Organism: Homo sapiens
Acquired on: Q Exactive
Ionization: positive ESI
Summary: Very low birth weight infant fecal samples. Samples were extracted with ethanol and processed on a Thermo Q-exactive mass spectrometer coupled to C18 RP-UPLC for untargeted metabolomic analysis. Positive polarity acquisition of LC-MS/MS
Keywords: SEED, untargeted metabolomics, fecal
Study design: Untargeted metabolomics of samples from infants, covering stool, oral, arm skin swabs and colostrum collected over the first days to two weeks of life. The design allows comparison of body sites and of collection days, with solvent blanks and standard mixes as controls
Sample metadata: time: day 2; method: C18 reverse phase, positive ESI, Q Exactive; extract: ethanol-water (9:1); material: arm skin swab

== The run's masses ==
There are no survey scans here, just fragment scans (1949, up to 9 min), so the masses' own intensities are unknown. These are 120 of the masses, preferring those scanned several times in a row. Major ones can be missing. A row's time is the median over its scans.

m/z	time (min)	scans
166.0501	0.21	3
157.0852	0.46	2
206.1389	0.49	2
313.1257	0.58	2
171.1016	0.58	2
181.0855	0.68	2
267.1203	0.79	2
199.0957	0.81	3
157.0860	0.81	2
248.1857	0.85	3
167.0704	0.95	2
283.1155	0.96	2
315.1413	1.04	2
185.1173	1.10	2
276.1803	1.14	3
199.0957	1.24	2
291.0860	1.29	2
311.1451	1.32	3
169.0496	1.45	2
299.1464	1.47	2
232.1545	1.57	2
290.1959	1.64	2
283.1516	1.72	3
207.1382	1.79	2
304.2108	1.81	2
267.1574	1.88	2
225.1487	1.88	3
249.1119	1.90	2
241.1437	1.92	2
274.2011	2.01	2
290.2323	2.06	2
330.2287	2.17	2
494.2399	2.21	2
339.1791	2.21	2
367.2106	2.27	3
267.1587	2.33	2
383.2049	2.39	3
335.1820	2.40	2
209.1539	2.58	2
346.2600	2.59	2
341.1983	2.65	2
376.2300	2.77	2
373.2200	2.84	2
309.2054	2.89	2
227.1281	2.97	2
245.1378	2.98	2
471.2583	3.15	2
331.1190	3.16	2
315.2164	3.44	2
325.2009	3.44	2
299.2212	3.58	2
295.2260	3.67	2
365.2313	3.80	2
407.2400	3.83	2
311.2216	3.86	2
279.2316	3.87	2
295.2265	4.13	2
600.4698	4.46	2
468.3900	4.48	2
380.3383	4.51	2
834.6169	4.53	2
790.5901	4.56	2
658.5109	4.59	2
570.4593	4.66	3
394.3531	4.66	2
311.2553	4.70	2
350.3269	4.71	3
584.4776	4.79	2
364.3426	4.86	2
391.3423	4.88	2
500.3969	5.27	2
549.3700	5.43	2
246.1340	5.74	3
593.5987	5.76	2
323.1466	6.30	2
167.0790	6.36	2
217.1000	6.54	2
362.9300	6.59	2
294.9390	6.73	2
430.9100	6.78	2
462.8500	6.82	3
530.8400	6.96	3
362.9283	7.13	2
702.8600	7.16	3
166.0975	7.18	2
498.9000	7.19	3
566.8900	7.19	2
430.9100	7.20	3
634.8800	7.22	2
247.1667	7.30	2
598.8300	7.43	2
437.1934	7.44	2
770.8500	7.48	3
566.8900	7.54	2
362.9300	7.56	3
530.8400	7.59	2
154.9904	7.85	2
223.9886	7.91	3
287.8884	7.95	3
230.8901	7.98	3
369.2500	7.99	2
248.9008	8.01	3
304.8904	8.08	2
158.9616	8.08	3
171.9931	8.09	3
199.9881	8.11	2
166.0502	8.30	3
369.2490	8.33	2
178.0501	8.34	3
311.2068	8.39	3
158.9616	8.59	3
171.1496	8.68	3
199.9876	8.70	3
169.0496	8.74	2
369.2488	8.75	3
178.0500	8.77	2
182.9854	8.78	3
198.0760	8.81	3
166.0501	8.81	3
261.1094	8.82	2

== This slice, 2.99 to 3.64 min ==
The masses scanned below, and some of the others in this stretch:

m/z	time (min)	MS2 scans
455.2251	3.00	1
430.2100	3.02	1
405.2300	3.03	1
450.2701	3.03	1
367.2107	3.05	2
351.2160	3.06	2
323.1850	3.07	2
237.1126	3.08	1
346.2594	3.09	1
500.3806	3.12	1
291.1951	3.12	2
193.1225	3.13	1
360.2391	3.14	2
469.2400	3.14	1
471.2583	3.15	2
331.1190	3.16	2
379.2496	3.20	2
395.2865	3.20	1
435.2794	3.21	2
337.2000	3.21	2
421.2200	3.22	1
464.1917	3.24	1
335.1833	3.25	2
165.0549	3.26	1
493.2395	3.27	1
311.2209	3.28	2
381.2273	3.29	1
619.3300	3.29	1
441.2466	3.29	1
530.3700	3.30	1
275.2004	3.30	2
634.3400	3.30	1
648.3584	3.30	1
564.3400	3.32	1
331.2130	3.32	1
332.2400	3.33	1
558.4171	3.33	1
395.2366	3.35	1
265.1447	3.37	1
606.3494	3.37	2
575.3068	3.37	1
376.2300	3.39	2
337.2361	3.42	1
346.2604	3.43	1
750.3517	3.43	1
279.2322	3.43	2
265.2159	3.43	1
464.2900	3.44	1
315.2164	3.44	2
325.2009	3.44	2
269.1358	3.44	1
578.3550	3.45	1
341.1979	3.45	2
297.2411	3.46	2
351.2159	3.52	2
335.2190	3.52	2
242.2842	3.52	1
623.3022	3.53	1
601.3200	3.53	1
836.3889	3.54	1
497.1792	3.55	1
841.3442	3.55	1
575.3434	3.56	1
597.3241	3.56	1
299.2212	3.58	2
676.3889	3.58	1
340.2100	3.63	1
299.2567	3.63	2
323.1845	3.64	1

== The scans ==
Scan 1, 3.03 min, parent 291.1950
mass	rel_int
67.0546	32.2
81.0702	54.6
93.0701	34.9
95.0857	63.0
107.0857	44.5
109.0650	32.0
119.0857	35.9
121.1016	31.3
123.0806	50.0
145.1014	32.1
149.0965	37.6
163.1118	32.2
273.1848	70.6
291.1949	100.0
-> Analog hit: FA 18:4 | [M+H]+ | delta +13.9793 | +O -H2. Likely C18H26O3, observed as [M+H]+. The link is tentative.
Peak assignments:
- m/z 67.0546 C5H7+
- m/z 81.0702 C6H9+
- m/z 93.0701 C7H9+
- m/z 95.0857 C7H11+
- m/z 107.0857 C8H11+
- m/z 109.0650 C7H9O+
- m/z 119.0857 C9H11+
- m/z 145.1014 C11H13+
- m/z 149.0965 C10H13O+
- m/z 163.1118 C11H15O+
- m/z 273.1848 C18H25O2+ loss of H2O
- m/z 291.1949 C18H27O3+ (precursor)

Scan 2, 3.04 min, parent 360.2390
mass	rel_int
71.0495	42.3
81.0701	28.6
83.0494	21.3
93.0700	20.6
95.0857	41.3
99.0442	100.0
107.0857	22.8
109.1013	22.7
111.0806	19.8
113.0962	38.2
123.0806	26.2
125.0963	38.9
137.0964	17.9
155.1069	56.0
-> Likely formula C18H30O6 ([M+NH4]+, ion C18H34NO6+). (p = 0.96).
Peak assignments:
- m/z 71.0495 C4H7O+
- m/z 81.0701 C6H9+
- m/z 83.0494 C5H7O+
- m/z 93.0700 C7H9+
- m/z 95.0857 C7H11+
- m/z 99.0442 C5H7O2+
- m/z 107.0857 C8H11+
- m/z 109.1013 C8H13+
- m/z 111.0806 C7H11O+
- m/z 113.0962 C7H13O+
- m/z 137.0964 C9H13O+
- m/z 155.1069 C9H15O2+

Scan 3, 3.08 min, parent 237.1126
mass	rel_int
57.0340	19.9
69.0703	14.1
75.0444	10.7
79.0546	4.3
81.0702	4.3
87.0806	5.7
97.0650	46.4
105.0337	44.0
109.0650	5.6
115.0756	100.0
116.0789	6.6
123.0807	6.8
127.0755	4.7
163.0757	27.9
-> Likely formula C13H16O4 ([M+H]+, ion C13H17O4+). (p = 0.92). Class: Benzene and substituted derivatives.
Peak assignments:
- m/z 57.0340 C3H5O+
- m/z 69.0703 C5H9+
- m/z 75.0444 C3H7O2+
- m/z 79.0546 C6H7+
- m/z 81.0702 C6H9+
- m/z 87.0806 C5H11O+
- m/z 97.0650 C6H9O+
- m/z 105.0337 C7H5O+
- m/z 109.0650 C7H9O+
- m/z 115.0756 C6H11O2+
- m/z 127.0755 C7H11O2+
- m/z 163.0757 C10H11O2+ loss of C3H6O2

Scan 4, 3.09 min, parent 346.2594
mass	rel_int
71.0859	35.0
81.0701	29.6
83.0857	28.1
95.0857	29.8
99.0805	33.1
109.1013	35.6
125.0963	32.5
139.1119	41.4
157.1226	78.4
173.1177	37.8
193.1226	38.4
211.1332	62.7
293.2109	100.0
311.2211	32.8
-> Likely formula C18H32O5 ([M+NH4]+, ion C18H36NO5+). (p = 0.99).
Peak assignments:
- m/z 71.0859 C5H11+
- m/z 81.0701 C6H9+
- m/z 83.0857 C6H11+
- m/z 95.0857 C7H11+
- m/z 99.0805 C6H11O+
- m/z 109.1013 C8H13+
- m/z 139.1119 C9H15O+
- m/z 157.1226 C9H17O2+
- m/z 173.1177 C9H17O3+
- m/z 293.2109 C18H29O3+ loss of 2 H2O + NH3
- m/z 311.2211 C18H31O4+ loss of H2O + NH3

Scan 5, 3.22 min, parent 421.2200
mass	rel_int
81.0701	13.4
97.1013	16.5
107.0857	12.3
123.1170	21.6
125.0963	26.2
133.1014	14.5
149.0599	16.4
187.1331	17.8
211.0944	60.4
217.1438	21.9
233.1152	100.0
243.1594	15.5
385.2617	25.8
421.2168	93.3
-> Likely formula C21H34O7 ([M+Na]+, ion C21H34NaO7+). (p = 0.93).
Peak assignments:
- m/z 81.0701 C6H9+
- m/z 97.1013 C7H13+
- m/z 107.0857 C8H11+
- m/z 123.1170 C9H15+
- m/z 133.1014 C10H13+
- m/z 149.0599 C9H9O2+
- m/z 187.1331 C10H19O3+
- m/z 211.0944 C9H16NaO4+
- m/z 217.1438 C11H21O4+
- m/z 233.1152 C12H18NaO3+
- m/z 243.1594 C13H23O4+
- m/z 421.2168 C21H34NaO7+ (precursor)

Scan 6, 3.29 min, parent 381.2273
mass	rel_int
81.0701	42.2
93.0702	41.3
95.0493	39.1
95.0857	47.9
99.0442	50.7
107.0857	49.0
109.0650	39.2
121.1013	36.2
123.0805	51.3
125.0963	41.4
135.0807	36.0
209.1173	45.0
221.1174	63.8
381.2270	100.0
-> Ion formula probably C21H33O6+. (p = 0.74).
Peak assignments:
- m/z 81.0701 C6H9+
- m/z 93.0702 C7H9+
- m/z 95.0493 C6H7O+
- m/z 95.0857 C7H11+
- m/z 99.0442 C5H7O2+
- m/z 107.0857 C8H11+
- m/z 109.0650 C7H9O+
- m/z 209.1173 C12H17O3+
- m/z 221.1174 C13H17O3+
- m/z 381.2270 C21H33O6+ (precursor)

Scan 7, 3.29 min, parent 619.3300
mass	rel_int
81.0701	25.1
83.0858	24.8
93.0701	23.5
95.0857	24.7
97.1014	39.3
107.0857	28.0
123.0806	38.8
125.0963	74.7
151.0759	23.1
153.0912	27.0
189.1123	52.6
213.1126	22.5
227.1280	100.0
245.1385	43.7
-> Ion formula probably C30H51O13+. This ion alone may not settle the call. (p = 0.72).
Peak assignments:
- m/z 81.0701 C6H9+
- m/z 83.0858 C6H11+
- m/z 93.0701 C7H9+
- m/z 95.0857 C7H11+
- m/z 97.1014 C7H13+
- m/z 107.0857 C8H11+
- m/z 151.0759 C9H11O2+
- m/z 153.0912 C9H13O2+
- m/z 189.1123 C9H17O4+
- m/z 213.1126 C11H17O4+
- m/z 227.1280 C12H19O4+
- m/z 245.1385 C12H21O5+

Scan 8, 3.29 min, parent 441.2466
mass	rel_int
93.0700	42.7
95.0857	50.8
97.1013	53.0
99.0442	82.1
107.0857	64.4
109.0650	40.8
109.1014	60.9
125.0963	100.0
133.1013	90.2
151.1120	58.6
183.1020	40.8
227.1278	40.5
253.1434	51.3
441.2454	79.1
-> Ion formula probably C23H37O8+. (p = 0.56).
Peak assignments:
- m/z 93.0700 C7H9+
- m/z 95.0857 C7H11+
- m/z 97.1013 C7H13+
- m/z 99.0442 C5H7O2+
- m/z 107.0857 C8H11+
- m/z 109.0650 C7H9O+
- m/z 109.1014 C8H13+
- m/z 133.1013 C10H13+
- m/z 151.1120 C10H15O+
- m/z 183.1020 C10H15O3+
- m/z 227.1278 C12H19O4+
- m/z 253.1434 C14H21O4+
- m/z 441.2454 C23H37O8+ (precursor)

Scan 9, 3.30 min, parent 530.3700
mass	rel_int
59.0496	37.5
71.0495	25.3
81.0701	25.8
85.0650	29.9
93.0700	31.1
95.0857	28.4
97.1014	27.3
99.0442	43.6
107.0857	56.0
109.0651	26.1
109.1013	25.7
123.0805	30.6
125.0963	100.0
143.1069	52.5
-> Likely formula C28H48O8 ([M+NH4]+, ion C28H52NO8+). (p = 0.77).
Peak assignments:
- m/z 59.0496 C3H7O+
- m/z 71.0495 C4H7O+
- m/z 81.0701 C6H9+
- m/z 85.0650 C5H9O+
- m/z 93.0700 C7H9+
- m/z 95.0857 C7H11+
- m/z 97.1014 C7H13+
- m/z 99.0442 C5H7O2+
- m/z 107.0857 C8H11+
- m/z 109.0651 C7H9O+
- m/z 109.1013 C8H13+
- m/z 143.1069 C8H15O2+

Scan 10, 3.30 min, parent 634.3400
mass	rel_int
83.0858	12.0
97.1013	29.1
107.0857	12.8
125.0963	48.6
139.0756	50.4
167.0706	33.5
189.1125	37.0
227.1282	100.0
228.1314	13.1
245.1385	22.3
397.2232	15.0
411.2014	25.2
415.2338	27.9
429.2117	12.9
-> Ion formula probably C30H52NO13+. (p = 0.69).
Peak assignments:
- m/z 83.0858 C6H11+
- m/z 97.1013 C7H13+
- m/z 107.0857 C8H11+
- m/z 139.0756 C8H11O2+
- m/z 167.0706 C9H11O3+
- m/z 189.1125 C9H17O4+
- m/z 227.1282 C12H19O4+
- m/z 245.1385 C12H21O5+
- m/z 397.2232 C21H33O7+
- m/z 411.2014 C21H31O8+
- m/z 415.2338 C21H35O8+
- m/z 429.2117 C21H33O9+

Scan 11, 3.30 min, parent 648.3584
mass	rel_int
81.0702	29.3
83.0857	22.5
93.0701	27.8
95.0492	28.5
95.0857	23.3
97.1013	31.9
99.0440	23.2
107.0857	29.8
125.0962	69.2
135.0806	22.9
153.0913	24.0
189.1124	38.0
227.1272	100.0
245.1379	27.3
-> Ion formula probably C31H54NO13+. This ion alone may not settle the call. (p = 0.60).
Peak assignments:
- m/z 81.0702 C6H9+
- m/z 83.0857 C6H11+
- m/z 93.0701 C7H9+
- m/z 95.0492 C6H7O+
- m/z 95.0857 C7H11+
- m/z 97.1013 C7H13+
- m/z 99.0440 C5H7O2+
- m/z 107.0857 C8H11+
- m/z 153.0913 C9H13O2+
- m/z 189.1124 C9H17O4+
- m/z 227.1272 C12H19O4+
- m/z 245.1379 C12H21O5+

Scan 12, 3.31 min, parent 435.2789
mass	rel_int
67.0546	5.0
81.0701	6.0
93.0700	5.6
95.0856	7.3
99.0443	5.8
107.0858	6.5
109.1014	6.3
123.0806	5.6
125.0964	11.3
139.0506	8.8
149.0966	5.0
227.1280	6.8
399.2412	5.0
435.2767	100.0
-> Small ions: 109.1014 C8H13+, 107.0858 C8H11+, 95.0856 C7H11+, 93.0700 C7H9+, 81.0701 C6H9+, 67.0546 C5H7+.

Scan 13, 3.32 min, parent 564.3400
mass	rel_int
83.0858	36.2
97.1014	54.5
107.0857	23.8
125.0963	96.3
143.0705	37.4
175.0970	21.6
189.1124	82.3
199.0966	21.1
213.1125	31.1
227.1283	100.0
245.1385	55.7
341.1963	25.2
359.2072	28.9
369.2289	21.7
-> Ion formula probably C27H50NO11+.
Peak assignments:
- m/z 83.0858 C6H11+
- m/z 97.1014 C7H13+
- m/z 107.0857 C8H11+
- m/z 143.0705 C7H11O3+
- m/z 175.0970 C8H15O4+
- m/z 189.1124 C9H17O4+
- m/z 199.0966 C10H15O4+
- m/z 213.1125 C11H17O4+
- m/z 227.1283 C12H19O4+
- m/z 245.1385 C12H21O5+
- m/z 341.1963 C18H29O6+
- m/z 359.2072 C18H31O7+
- m/z 369.2289 C20H33O6+

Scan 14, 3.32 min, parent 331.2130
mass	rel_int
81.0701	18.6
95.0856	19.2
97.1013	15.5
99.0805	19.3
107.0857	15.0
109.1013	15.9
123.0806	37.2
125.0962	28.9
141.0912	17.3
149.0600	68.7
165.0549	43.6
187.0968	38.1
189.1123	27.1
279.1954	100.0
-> Ion formula probably C17H31O6+. This scan alone may not settle the call. (p = 0.70).
Peak assignments:
- m/z 81.0701 C6H9+
- m/z 95.0856 C7H11+
- m/z 97.1013 C7H13+
- m/z 99.0805 C6H11O+
- m/z 107.0857 C8H11+
- m/z 109.1013 C8H13+
- m/z 141.0912 C8H13O2+
- m/z 149.0600 C9H9O2+
- m/z 165.0549 C9H9O3+
- m/z 187.0968 C9H15O4+
- m/z 189.1123 C9H17O4+

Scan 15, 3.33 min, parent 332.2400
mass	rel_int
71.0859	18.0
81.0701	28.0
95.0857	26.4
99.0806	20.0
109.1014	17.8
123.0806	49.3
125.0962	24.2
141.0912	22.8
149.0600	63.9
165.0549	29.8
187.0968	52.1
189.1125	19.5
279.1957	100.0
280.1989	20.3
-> Small ions: 109.1014 C8H13+, 95.0857 C7H11+, 81.0701 C6H9+, 71.0859 C5H11+.

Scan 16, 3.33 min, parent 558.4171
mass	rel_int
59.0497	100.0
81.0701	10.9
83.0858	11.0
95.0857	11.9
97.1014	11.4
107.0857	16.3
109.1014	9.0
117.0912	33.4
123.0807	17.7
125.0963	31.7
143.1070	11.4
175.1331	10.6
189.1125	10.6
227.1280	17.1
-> Likely PPG (9), CC(O)COC(C)COC(C)COC(C)COC(C)COC(C)COC(C)COC(C)COC(C)CO (C27H56O10, [M+NH4]+). (p = 0.88). Class: Organooxygen compounds.
Structure candidates for C27H56O10 [M+NH4]+, most likely first:
- 0.88 PPG (9), CC(O)COC(C)COC(C)COC(C)COC(C)COC(C)COC(C)COC(C)COC(C)CO
- 0.12 other
Peak assignments:
- m/z 59.0497 C3H7O+
- m/z 81.0701 C6H9+
- m/z 83.0858 C6H11+
- m/z 95.0857 C7H11+
- m/z 97.1014 C7H13+
- m/z 107.0857 C8H11+
- m/z 109.1014 C8H13+
- m/z 117.0912 C6H13O2+
- m/z 143.1070 C8H15O2+
- m/z 175.1331 C9H19O3+
- m/z 189.1125 C9H17O4+
- m/z 227.1280 C12H19O4+

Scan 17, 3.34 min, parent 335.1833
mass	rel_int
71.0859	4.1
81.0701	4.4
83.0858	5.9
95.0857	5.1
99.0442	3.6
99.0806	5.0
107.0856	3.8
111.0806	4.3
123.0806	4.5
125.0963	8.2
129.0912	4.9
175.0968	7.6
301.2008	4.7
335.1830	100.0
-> Likely formula C17H28O5 ([M+Na]+, ion C17H28NaO5+). (p = 0.83).
Peak assignments:
- m/z 71.0859 C5H11+
- m/z 81.0701 C6H9+
- m/z 83.0858 C6H11+
- m/z 95.0857 C7H11+
- m/z 99.0442 C5H7O2+
- m/z 99.0806 C6H11O+
- m/z 107.0856 C8H11+
- m/z 111.0806 C7H11O+
- m/z 129.0912 C7H13O2+
- m/z 175.0968 C8H15O4+
- m/z 335.1830 C17H28NaO5+ (precursor)

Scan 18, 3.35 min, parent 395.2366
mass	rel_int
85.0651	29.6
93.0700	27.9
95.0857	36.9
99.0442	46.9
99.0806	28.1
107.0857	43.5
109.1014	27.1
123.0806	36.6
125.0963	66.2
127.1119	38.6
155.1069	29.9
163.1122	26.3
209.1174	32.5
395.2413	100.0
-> Small ions: 109.1014 C8H13+, 107.0857 C8H11+, 95.0857 C7H11+, 93.0700 C7H9+. Candidate ion formulas, none certain: C21H35N2O3S+, score 0.23.

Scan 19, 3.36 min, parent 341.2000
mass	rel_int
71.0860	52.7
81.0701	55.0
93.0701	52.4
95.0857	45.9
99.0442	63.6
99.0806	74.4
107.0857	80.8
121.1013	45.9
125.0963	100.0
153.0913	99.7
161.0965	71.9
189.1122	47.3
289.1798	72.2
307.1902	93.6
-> Small ions: 107.0857 C8H11+, 95.0857 C7H11+, 93.0701 C7H9+, 81.0701 C6H9+, 71.0860 C5H11+.

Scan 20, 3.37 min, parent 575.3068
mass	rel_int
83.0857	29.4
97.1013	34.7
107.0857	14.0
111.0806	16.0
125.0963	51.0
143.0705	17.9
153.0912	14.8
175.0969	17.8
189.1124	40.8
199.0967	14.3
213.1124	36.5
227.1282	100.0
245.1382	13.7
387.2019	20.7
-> Ion formula probably C28H47O12+.
Peak assignments:
- m/z 83.0857 C6H11+
- m/z 97.1013 C7H13+
- m/z 107.0857 C8H11+
- m/z 111.0806 C7H11O+
- m/z 143.0705 C7H11O3+
- m/z 153.0912 C9H13O2+
- m/z 175.0969 C8H15O4+
- m/z 189.1124 C9H17O4+
- m/z 199.0967 C10H15O4+
- m/z 213.1124 C11H17O4+
- m/z 227.1282 C12H19O4+
- m/z 245.1382 C12H21O5+
- m/z 387.2019 C19H31O8+

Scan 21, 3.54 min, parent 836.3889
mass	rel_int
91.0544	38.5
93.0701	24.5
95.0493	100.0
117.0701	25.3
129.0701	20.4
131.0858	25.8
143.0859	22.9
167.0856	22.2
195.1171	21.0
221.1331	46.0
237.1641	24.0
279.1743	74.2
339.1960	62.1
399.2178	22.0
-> Small ions: 143.0859 C11H11+, 131.0858 C10H11+, 129.0701 C10H9+, 117.0701 C9H9+, 93.0701 C7H9+, 91.0544 C7H7+. Often a marker: 91.0544 (benzyl or tropylium); isomers are possible.

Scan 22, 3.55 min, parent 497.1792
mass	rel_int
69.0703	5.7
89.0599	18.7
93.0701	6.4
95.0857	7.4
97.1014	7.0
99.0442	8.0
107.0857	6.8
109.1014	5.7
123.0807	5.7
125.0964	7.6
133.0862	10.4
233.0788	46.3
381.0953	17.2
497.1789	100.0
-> Likely formula C25H30O9 ([M+Na]+, ion C25H30NaO9+). This scan alone may not settle the call. (p = 0.80).
Peak assignments:
- m/z 69.0703 C5H9+
- m/z 89.0599 C4H9O2+
- m/z 93.0701 C7H9+
- m/z 95.0857 C7H11+
- m/z 97.1014 C7H13+
- m/z 99.0442 C5H7O2+
- m/z 107.0857 C8H11+
- m/z 109.1014 C8H13+
- m/z 133.0862 C6H13O3+
- m/z 233.0788 C11H14NaO4+
- m/z 381.0953 C19H18NaO7+
- m/z 497.1789 C25H30NaO9+ (precursor)

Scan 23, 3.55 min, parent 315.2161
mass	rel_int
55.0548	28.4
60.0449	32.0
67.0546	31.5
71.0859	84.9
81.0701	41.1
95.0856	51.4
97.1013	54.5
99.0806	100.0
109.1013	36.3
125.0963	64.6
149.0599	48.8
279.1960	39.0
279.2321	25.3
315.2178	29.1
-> Likely formula C17H30O5 ([M+H]+, ion C17H31O5+). (p = 0.81).
Peak assignments:
- m/z 55.0548 C4H7+
- m/z 67.0546 C5H7+
- m/z 71.0859 C5H11+
- m/z 81.0701 C6H9+
- m/z 95.0856 C7H11+
- m/z 97.1013 C7H13+
- m/z 99.0806 C6H11O+
- m/z 109.1013 C8H13+
- m/z 149.0599 C9H9O2+
- m/z 279.1960 C17H27O3+ loss of 2 H2O
- m/z 315.2178 C17H31O5+ (precursor)

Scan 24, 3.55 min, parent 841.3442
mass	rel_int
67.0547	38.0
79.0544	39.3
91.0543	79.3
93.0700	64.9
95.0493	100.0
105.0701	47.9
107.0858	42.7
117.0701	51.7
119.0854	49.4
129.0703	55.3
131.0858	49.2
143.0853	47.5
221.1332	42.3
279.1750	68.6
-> Small ions: 143.0853 C11H11+, 131.0858 C10H11+, 129.0703 C10H9+, 119.0854 C9H11+, 117.0701 C9H9+, 107.0858 C8H11+, 105.0701 C8H9+, 93.0700 C7H9+, 91.0543 C7H7+, 79.0544 C6H7+, 67.0547 C5H7+. Often a marker: 91.0543 (benzyl or tropylium); isomers are possible.

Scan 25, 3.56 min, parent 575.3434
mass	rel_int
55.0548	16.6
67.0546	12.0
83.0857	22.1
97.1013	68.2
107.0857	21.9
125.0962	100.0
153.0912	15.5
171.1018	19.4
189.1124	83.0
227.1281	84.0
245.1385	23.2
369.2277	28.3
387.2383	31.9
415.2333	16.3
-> Ion formula probably C29H51O11+.
Peak assignments:
- m/z 55.0548 C4H7+
- m/z 67.0546 C5H7+
- m/z 83.0857 C6H11+
- m/z 97.1013 C7H13+
- m/z 107.0857 C8H11+
- m/z 153.0912 C9H13O2+
- m/z 171.1018 C9H15O3+
- m/z 189.1124 C9H17O4+
- m/z 227.1281 C12H19O4+
- m/z 245.1385 C12H21O5+
- m/z 369.2277 C20H33O6+
- m/z 387.2383 C20H35O7+
- m/z 415.2333 C21H35O8+

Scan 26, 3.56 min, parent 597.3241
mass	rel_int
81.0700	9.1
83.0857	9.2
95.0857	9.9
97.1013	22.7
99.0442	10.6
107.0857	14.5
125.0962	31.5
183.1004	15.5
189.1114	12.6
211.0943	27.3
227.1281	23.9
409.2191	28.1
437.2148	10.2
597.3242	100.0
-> Ion formula probably C29H50NaO11+.
Peak assignments:
- m/z 81.0700 C6H9+
- m/z 83.0857 C6H11+
- m/z 95.0857 C7H11+
- m/z 97.1013 C7H13+
- m/z 99.0442 C5H7O2+
- m/z 107.0857 C8H11+
- m/z 183.1004 C8H16NaO3+
- m/z 189.1114 C9H17O4+
- m/z 211.0943 C9H16NaO4+
- m/z 227.1281 C12H19O4+
- m/z 409.2191 C20H34NaO7+
- m/z 437.2148 C21H34NaO8+
- m/z 597.3242 C29H50NaO11+ (precursor)

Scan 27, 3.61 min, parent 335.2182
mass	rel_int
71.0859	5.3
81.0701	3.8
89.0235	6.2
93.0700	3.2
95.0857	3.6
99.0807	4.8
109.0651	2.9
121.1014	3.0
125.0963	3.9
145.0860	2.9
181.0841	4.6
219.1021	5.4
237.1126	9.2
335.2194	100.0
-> Likely formula C18H32O4 ([M+Na]+, ion C18H32NaO4+). (p = 0.96).
Peak assignments:
- m/z 71.0859 C5H11+
- m/z 81.0701 C6H9+
- m/z 89.0235 C3H5O3+
- m/z 93.0700 C7H9+
- m/z 95.0857 C7H11+
- m/z 99.0807 C6H11O+
- m/z 109.0651 C7H9O+
- m/z 145.0860 C7H13O3+
- m/z 181.0841 C8H14NaO3+
- m/z 335.2194 C18H32NaO4+ (precursor)

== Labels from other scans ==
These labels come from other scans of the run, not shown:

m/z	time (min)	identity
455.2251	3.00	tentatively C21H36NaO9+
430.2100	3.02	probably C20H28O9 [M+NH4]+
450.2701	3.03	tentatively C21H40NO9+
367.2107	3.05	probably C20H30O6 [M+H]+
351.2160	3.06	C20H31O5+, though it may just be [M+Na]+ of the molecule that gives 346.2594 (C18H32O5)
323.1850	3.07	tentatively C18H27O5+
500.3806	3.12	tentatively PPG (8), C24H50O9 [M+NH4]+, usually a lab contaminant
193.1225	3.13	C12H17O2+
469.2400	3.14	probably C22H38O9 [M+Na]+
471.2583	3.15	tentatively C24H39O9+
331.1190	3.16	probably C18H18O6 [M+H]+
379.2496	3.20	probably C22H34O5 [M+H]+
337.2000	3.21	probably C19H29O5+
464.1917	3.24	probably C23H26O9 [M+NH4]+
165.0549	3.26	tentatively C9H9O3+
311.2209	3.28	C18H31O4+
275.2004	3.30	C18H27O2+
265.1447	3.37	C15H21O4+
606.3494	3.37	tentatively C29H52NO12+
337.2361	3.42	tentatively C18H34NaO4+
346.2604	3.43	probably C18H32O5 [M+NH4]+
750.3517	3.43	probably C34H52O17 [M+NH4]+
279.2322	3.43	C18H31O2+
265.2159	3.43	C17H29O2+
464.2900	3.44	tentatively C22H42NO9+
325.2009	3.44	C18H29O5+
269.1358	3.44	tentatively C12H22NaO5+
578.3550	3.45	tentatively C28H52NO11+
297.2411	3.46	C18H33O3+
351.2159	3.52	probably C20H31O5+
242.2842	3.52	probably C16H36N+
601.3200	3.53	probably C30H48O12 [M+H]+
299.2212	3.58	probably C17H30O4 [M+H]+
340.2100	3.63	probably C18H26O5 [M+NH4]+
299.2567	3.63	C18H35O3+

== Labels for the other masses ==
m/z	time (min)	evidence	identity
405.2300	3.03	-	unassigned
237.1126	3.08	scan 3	probably C13H16O4 [M+H]+
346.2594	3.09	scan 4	probably C18H32O5 [M+NH4]+
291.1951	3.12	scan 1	probably C18H26O3 [M+H]+
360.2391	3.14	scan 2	probably C18H30O6 [M+NH4]+
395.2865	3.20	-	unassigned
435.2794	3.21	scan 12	unassigned
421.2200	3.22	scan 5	probably C21H34O7 [M+Na]+
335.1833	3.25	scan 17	probably C17H28O5 [M+Na]+
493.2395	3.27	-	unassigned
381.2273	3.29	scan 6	tentatively C21H33O6+
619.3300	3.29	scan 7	tentatively C30H51O13+
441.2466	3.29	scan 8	tentatively C23H37O8+
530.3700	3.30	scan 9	probably C28H48O8 [M+NH4]+
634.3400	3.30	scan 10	tentatively C30H52NO13+
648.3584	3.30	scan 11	tentatively C31H54NO13+
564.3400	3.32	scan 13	tentatively C27H50NO11+
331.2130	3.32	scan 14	tentatively C17H31O6+
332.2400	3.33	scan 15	unassigned
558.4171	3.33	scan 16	likely PPG (9), C27H56O10 [M+NH4]+, usually a lab contaminant
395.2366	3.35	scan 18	unassigned
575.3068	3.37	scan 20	tentatively C28H47O12+
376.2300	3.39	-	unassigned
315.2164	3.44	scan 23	probably C17H30O5 [M+H]+
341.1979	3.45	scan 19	unassigned
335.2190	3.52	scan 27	probably C18H32O4 [M+Na]+
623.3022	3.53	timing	probably [M+Na]+ of the molecule that gives 601.3200 (C30H48O12)
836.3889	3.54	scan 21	unassigned
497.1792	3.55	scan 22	probably C25H30O9 [M+Na]+
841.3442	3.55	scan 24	unassigned
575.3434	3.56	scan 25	tentatively C29H51O11+
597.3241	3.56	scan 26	tentatively C29H50NaO11+
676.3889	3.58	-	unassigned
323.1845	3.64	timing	probably [M+H]+ of the molecule that gives 340.2100 (C18H26O5)

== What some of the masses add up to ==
- At 3.53 min, 2 masses probably come from one molecule, C30H48O12: 601.3200 [M+H]+ and 623.3022 [M+Na]+.
- At 3.63 min, 2 masses probably come from one molecule, C18H26O5: 340.2100 [M+NH4]+ and 323.1845 [M+H]+.